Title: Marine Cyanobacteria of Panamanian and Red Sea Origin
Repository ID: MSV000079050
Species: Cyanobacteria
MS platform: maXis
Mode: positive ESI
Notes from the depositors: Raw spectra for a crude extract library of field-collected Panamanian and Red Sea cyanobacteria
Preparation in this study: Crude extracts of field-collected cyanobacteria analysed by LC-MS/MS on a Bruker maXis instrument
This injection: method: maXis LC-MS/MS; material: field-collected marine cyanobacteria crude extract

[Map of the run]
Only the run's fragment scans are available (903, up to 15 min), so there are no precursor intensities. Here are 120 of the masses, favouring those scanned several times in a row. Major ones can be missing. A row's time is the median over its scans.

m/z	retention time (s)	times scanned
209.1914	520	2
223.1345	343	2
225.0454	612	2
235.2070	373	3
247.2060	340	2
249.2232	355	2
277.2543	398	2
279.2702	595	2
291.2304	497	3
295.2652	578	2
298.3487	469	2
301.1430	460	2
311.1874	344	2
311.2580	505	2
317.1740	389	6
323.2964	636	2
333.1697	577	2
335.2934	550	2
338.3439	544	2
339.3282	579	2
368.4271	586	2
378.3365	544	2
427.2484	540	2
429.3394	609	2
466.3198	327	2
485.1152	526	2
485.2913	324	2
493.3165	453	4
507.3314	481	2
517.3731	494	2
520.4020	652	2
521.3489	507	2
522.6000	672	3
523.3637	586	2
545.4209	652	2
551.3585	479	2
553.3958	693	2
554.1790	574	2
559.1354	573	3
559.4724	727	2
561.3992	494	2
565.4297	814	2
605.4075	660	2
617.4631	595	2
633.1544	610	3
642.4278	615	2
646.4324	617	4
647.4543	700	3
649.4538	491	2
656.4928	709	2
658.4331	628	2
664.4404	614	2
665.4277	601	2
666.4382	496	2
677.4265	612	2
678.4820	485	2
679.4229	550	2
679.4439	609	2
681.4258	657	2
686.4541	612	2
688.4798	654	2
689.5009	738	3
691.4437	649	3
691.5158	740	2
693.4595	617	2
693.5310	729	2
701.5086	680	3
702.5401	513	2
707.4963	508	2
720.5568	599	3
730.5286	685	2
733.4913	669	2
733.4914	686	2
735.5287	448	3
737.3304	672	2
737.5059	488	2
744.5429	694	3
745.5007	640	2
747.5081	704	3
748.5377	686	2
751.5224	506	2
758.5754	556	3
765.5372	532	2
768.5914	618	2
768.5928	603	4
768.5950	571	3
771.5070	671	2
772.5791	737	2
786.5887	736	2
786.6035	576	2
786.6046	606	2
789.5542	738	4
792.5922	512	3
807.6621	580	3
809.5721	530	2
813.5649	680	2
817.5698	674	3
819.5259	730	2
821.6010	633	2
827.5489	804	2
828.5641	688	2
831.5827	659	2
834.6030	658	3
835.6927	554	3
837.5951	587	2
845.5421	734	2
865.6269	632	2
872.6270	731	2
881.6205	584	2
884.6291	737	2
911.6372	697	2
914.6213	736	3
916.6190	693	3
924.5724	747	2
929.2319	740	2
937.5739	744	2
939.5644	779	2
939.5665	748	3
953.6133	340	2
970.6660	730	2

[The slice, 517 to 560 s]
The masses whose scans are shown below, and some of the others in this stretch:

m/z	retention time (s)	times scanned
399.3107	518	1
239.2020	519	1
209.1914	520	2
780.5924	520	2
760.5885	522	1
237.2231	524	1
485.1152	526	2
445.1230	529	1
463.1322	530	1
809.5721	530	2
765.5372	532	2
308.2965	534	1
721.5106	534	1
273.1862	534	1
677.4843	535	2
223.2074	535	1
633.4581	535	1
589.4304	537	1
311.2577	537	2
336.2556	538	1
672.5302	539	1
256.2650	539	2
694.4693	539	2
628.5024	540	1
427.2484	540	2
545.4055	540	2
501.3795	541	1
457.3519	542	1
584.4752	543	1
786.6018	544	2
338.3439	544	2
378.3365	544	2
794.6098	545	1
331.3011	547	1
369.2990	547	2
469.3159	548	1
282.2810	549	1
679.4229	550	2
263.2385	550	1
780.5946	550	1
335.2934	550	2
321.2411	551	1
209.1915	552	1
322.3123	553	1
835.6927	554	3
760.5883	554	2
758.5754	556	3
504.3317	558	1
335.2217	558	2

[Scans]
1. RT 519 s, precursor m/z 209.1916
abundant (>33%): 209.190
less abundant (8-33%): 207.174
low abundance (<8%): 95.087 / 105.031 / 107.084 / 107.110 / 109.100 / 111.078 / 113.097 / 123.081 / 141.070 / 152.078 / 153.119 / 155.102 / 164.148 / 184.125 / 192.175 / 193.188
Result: Tentative composition C14H25O+. A better scan would help confirm this.

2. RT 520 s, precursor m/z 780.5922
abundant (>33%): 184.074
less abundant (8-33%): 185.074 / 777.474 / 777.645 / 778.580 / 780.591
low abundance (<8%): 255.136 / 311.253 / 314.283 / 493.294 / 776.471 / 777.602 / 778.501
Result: Tentative composition C45H83NO7P+.
Assigned peaks: 780.591 = precursor; 314.283 = C22H36N+

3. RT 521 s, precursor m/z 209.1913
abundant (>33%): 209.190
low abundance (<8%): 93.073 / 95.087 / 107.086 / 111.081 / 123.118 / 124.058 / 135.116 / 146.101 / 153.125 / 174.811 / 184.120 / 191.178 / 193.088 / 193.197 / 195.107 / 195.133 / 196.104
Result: Tentative composition C14H25O+.

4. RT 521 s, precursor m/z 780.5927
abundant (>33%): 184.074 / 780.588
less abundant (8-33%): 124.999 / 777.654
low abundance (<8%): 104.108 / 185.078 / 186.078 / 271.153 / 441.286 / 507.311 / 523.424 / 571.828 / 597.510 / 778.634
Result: Ion C45H83NO7P+, likely [M+H]+ of C45H82NO7P; structure open.
Assigned peaks: 780.588 = precursor; 523.424 = C32H60O3P+; 124.999 = C2H6O4P+
Ranked candidates for C45H82NO7P [M+H]+: CCCCCC=CCC=CCCCCCCCC(=O)CC(COC(=O)CCCCCCCC=CCC=CCCCCC)COP(=O)([O-])OCC[N+](C)(C)C (0.05); none of these (0.95)

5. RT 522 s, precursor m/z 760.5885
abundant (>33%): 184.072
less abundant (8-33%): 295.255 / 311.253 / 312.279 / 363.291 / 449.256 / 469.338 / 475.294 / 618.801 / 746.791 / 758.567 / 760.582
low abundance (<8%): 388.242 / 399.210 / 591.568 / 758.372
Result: Ion C42H83NO8P+, likely [M+H]+ of C42H82NO8P; structure open.
Assigned peaks: 760.582 = precursor; 363.291 = C23H39O3+; 184.072 = C5H15NO4P+

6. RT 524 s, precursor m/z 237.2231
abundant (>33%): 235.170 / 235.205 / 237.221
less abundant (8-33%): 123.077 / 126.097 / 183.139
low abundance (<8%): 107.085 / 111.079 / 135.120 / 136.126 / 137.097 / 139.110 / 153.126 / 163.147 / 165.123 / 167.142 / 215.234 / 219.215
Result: Tentative composition C16H29O+.

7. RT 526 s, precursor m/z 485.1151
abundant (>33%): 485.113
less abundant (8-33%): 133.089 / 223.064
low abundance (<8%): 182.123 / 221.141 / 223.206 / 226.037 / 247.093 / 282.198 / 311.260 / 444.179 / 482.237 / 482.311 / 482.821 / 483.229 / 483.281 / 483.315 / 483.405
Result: Tentative composition C23H21F3N2NaO3S+. This ion alone may not settle the call.

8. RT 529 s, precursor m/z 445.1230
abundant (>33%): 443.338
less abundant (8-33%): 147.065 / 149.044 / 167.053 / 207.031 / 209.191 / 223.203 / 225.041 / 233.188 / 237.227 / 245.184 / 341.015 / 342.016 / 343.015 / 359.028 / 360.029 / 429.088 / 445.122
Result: Reads as siloxane background ion.

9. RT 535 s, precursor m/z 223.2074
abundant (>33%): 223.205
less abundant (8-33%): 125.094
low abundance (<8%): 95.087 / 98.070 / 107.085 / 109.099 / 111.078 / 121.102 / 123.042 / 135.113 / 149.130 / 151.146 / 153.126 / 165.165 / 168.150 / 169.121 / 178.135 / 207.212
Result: The ion is C15H27O+.

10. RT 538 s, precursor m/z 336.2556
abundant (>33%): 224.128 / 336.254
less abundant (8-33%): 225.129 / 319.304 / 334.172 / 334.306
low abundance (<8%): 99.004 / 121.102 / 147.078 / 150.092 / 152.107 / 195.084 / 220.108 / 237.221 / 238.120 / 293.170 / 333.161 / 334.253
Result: Tentative composition C20H34NO3+.
Assigned peaks: 336.254 = precursor; 237.221 = C16H29O+ loss of C4H5NO2; 224.128 = C12H18NO3+; 152.107 = C9H14NO+; 150.092 = C9H12NO+; 121.102 = C9H13+

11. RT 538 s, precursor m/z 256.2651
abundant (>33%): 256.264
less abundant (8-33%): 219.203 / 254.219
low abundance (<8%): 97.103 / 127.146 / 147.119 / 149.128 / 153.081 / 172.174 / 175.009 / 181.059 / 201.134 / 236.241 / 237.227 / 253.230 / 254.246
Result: Tentative composition C16H34NO+. A better scan would help confirm this.

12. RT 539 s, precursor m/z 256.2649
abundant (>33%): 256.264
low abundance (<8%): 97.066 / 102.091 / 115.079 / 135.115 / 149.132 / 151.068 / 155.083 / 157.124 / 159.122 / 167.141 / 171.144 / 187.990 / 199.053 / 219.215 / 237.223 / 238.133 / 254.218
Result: Tentative composition C16H34NO+. A better scan would help confirm this.

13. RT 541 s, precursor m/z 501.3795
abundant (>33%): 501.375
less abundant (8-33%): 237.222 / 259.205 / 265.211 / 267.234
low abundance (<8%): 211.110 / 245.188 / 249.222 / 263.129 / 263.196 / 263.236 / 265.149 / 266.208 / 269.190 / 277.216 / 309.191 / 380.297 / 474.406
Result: Tentative composition C26H54NaO7+. This ion alone may not settle the call.
Assigned peaks: 501.375 = precursor; 309.191 = C14H29O7+; 267.234 = C17H31O2+; 265.211 = C15H30NaO2+; 249.222 = C17H29O+

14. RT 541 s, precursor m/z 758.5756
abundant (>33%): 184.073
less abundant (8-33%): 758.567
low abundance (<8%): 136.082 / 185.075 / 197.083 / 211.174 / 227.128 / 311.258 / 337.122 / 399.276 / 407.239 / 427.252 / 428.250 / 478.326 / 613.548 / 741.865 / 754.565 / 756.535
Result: Tentative composition C42H81NO8P+.
Assigned peaks: 758.567 = precursor; 478.326 = C24H49NO6P+; 311.258 = C19H35O3+; 227.128 = C12H19O4+; 197.083 = C10H13O4+; 184.073 = C5H15NO4P+

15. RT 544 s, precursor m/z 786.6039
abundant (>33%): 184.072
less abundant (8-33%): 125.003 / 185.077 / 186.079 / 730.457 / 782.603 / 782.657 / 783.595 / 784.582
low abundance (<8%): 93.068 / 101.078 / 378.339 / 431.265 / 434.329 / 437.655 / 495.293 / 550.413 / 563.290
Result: Tentative composition C44H85NO8P+. Class: Glycerophospholipids.
Assigned peaks: 434.329 = C26H44NO4+; 378.339 = C24H44NO2+; 184.072 = C5H15NO4P+

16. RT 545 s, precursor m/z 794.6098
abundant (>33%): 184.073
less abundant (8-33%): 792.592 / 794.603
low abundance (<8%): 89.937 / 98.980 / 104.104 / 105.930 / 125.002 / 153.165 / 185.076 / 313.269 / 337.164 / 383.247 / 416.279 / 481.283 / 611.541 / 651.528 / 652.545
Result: Tentative composition C46H85NO7P+.
Assigned peaks: 794.603 = precursor; 184.073 = C5H15NO4P+; 125.002 = C2H6O4P+

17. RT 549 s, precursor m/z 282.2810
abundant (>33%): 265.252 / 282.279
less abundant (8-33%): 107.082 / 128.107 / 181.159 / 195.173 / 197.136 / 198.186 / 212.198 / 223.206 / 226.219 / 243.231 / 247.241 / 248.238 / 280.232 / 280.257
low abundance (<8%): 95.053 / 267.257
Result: A weak lead: FA 18:1 amide, C18H35NO, [M+H]+.
Assigned peaks: 282.279 = precursor; 265.252 = C18H33O+ loss of NH3; 248.238 = C17H30N+; 247.241 = C18H31+ loss of H2O + NH3; 226.219 = C14H28NO+ loss of C4H8; 223.206 = C15H27O+ loss of C3H9N; 198.186 = C12H24NO+ loss of C6H12; 195.173 = C13H23O+ loss of C5H13N; 181.159 = C12H21O+; 128.107 = C7H14NO+

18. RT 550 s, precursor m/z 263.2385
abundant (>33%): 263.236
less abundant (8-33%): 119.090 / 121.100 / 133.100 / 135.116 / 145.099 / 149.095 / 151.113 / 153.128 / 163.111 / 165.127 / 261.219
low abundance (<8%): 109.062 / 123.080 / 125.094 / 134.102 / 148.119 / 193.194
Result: Tentative composition C18H31O+.
Assigned peaks: 263.236 = precursor; 193.194 = C14H25+ loss of C4H6O; 165.127 = C11H17O+ loss of C7H14; 163.111 = C11H15O+; 153.128 = C10H17O+; 151.113 = C10H15O+; 149.095 = C10H13O+; 135.116 = C10H15+; 133.100 = C10H13+; 123.080 = C8H11O+; 121.100 = C9H13+
Ranked candidates for C18H30O [M+H]+: CCCCC1=CCCC2(C)CCC3CC12OC3(C)C (0.09); CCCC1CCCCCCCC(C)C2=C1COC=C2 (0.03); 5,11-dipropyl-1,5,6,7,8,9,10,11-octahydrocyclonona[c]pyran, CCCC1CCCCCC(CCC)C2=C1C=COC2 (0.03); none of these (0.85)

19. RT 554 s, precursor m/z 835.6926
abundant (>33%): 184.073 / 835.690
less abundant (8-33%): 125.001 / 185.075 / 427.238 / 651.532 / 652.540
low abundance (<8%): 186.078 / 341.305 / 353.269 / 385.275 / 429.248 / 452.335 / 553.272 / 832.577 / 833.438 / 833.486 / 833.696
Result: The ion is C46H96N2O8P+. Class: Glycerophospholipids.
Assigned peaks: 835.690 = precursor; 651.532 = C36H76O7P+; 184.073 = C5H15NO4P+; 125.001 = C2H6O4P+

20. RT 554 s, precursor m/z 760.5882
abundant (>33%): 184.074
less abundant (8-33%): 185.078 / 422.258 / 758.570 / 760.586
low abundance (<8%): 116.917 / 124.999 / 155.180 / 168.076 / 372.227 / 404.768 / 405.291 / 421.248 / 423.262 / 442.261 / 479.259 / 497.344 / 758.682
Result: Ion C42H83NO8P+, likely [M+H]+ of C42H82NO8P; structure open. Class: Glycerophospholipids.
Assigned peaks: 760.586 = precursor; 442.261 = C19H41NO8P+; 155.180 = C11H23+; 124.999 = C2H6O4P+

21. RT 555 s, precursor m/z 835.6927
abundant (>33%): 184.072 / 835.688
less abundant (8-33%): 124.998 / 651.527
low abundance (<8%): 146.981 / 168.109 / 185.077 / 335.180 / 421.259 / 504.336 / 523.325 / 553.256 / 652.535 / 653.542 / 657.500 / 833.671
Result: The ion is C46H96N2O8P+. Class: Glycerophospholipids.
Assigned peaks: 835.688 = precursor; 653.542 = C36H78O7P+; 652.535 = C35H75NO7P+; 651.527 = C36H76O7P+; 184.072 = C5H15NO4P+

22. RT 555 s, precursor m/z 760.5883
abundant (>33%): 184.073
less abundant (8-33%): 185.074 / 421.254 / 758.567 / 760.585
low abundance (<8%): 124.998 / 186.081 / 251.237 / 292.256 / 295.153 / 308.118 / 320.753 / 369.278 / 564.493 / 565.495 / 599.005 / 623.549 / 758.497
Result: Ion C42H83NO8P+, likely [M+H]+ of C42H82NO8P; structure open. Class: Glycerophospholipids.
Assigned peaks: 760.585 = precursor; 623.549 = C39H76O3P+; 295.153 = C16H23O5+; 251.237 = C17H31O+; 184.073 = C5H15NO4P+; 124.998 = C2H6O4P+

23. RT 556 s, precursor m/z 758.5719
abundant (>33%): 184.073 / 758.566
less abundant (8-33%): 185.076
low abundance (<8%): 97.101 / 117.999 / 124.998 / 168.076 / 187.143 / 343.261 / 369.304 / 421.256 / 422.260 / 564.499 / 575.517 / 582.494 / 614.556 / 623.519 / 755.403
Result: A weak lead: PC 34:2, C42H80NO8P, [M+H]+.
Assigned peaks: 758.566 = precursor; 564.499 = C35H66NO4+; 343.261 = C23H35O2+; 184.073 = C5H15NO4P+; 124.998 = C2H6O4P+; 97.101 = C7H13+

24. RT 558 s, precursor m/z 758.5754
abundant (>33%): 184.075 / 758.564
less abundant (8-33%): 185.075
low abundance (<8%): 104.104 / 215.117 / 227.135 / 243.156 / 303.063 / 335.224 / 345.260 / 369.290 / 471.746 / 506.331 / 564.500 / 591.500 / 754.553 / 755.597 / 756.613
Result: Lipid PC 34:2 (C42H80NO8P, [M+H]+); chains and positions are not fixed.
Assigned peaks: 758.564 = precursor; 564.500 = C35H66NO4+

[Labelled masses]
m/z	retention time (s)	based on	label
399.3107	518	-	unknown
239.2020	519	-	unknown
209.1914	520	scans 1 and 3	tentatively C14H25O+
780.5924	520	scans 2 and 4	probably C45H82NO7P [M+H]+
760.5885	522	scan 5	probably C42H82NO8P [M+H]+
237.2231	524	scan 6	tentatively C16H29O+
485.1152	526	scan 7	tentatively C23H21F3N2NaO3S+
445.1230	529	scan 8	probably a siloxane background ion
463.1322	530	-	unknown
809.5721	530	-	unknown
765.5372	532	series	probably a PEG-type polymer or detergent, one of a series 44.026 Da apart in neutral mass
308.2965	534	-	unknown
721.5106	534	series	probably a PEG-type polymer or detergent, one of a series 44.026 Da apart in neutral mass
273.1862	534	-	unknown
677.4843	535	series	probably a PEG-type polymer or detergent, one of a series 44.026 Da apart in neutral mass
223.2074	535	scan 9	probably C15H27O+
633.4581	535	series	probably a PEG-type polymer or detergent, one of a series 44.026 Da apart in neutral mass
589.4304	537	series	probably a PEG-type polymer or detergent, one of a series 44.026 Da apart in neutral mass
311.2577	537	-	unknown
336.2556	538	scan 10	tentatively C20H34NO3+
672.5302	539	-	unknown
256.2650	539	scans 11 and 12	tentatively C16H34NO+
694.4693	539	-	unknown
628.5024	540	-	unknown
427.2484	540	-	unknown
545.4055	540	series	probably a PEG-type polymer or detergent, one of a series 44.026 Da apart in neutral mass
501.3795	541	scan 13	tentatively C26H54NaO7+, in a PEG-type series, so probably a contaminant
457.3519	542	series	probably a PEG-type polymer or detergent, one of a series 44.026 Da apart in neutral mass
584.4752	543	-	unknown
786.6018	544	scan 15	tentatively C44H85NO8P+
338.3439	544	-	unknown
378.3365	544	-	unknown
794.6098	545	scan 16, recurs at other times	tentatively C46H85NO7P+ (perhaps background, or a peak's tail)
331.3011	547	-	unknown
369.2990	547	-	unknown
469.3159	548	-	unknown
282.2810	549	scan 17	tentatively FA 18:1 amide, C18H35NO [M+H]+, usually a lab contaminant
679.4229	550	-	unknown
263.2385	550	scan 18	tentatively C18H31O+
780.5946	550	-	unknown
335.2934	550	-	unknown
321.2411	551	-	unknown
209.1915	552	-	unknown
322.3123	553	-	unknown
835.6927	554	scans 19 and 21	C46H96N2O8P+
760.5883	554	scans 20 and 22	probably C42H82NO8P [M+H]+
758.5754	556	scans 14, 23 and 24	PC 34:2, C42H80NO8P [M+H]+
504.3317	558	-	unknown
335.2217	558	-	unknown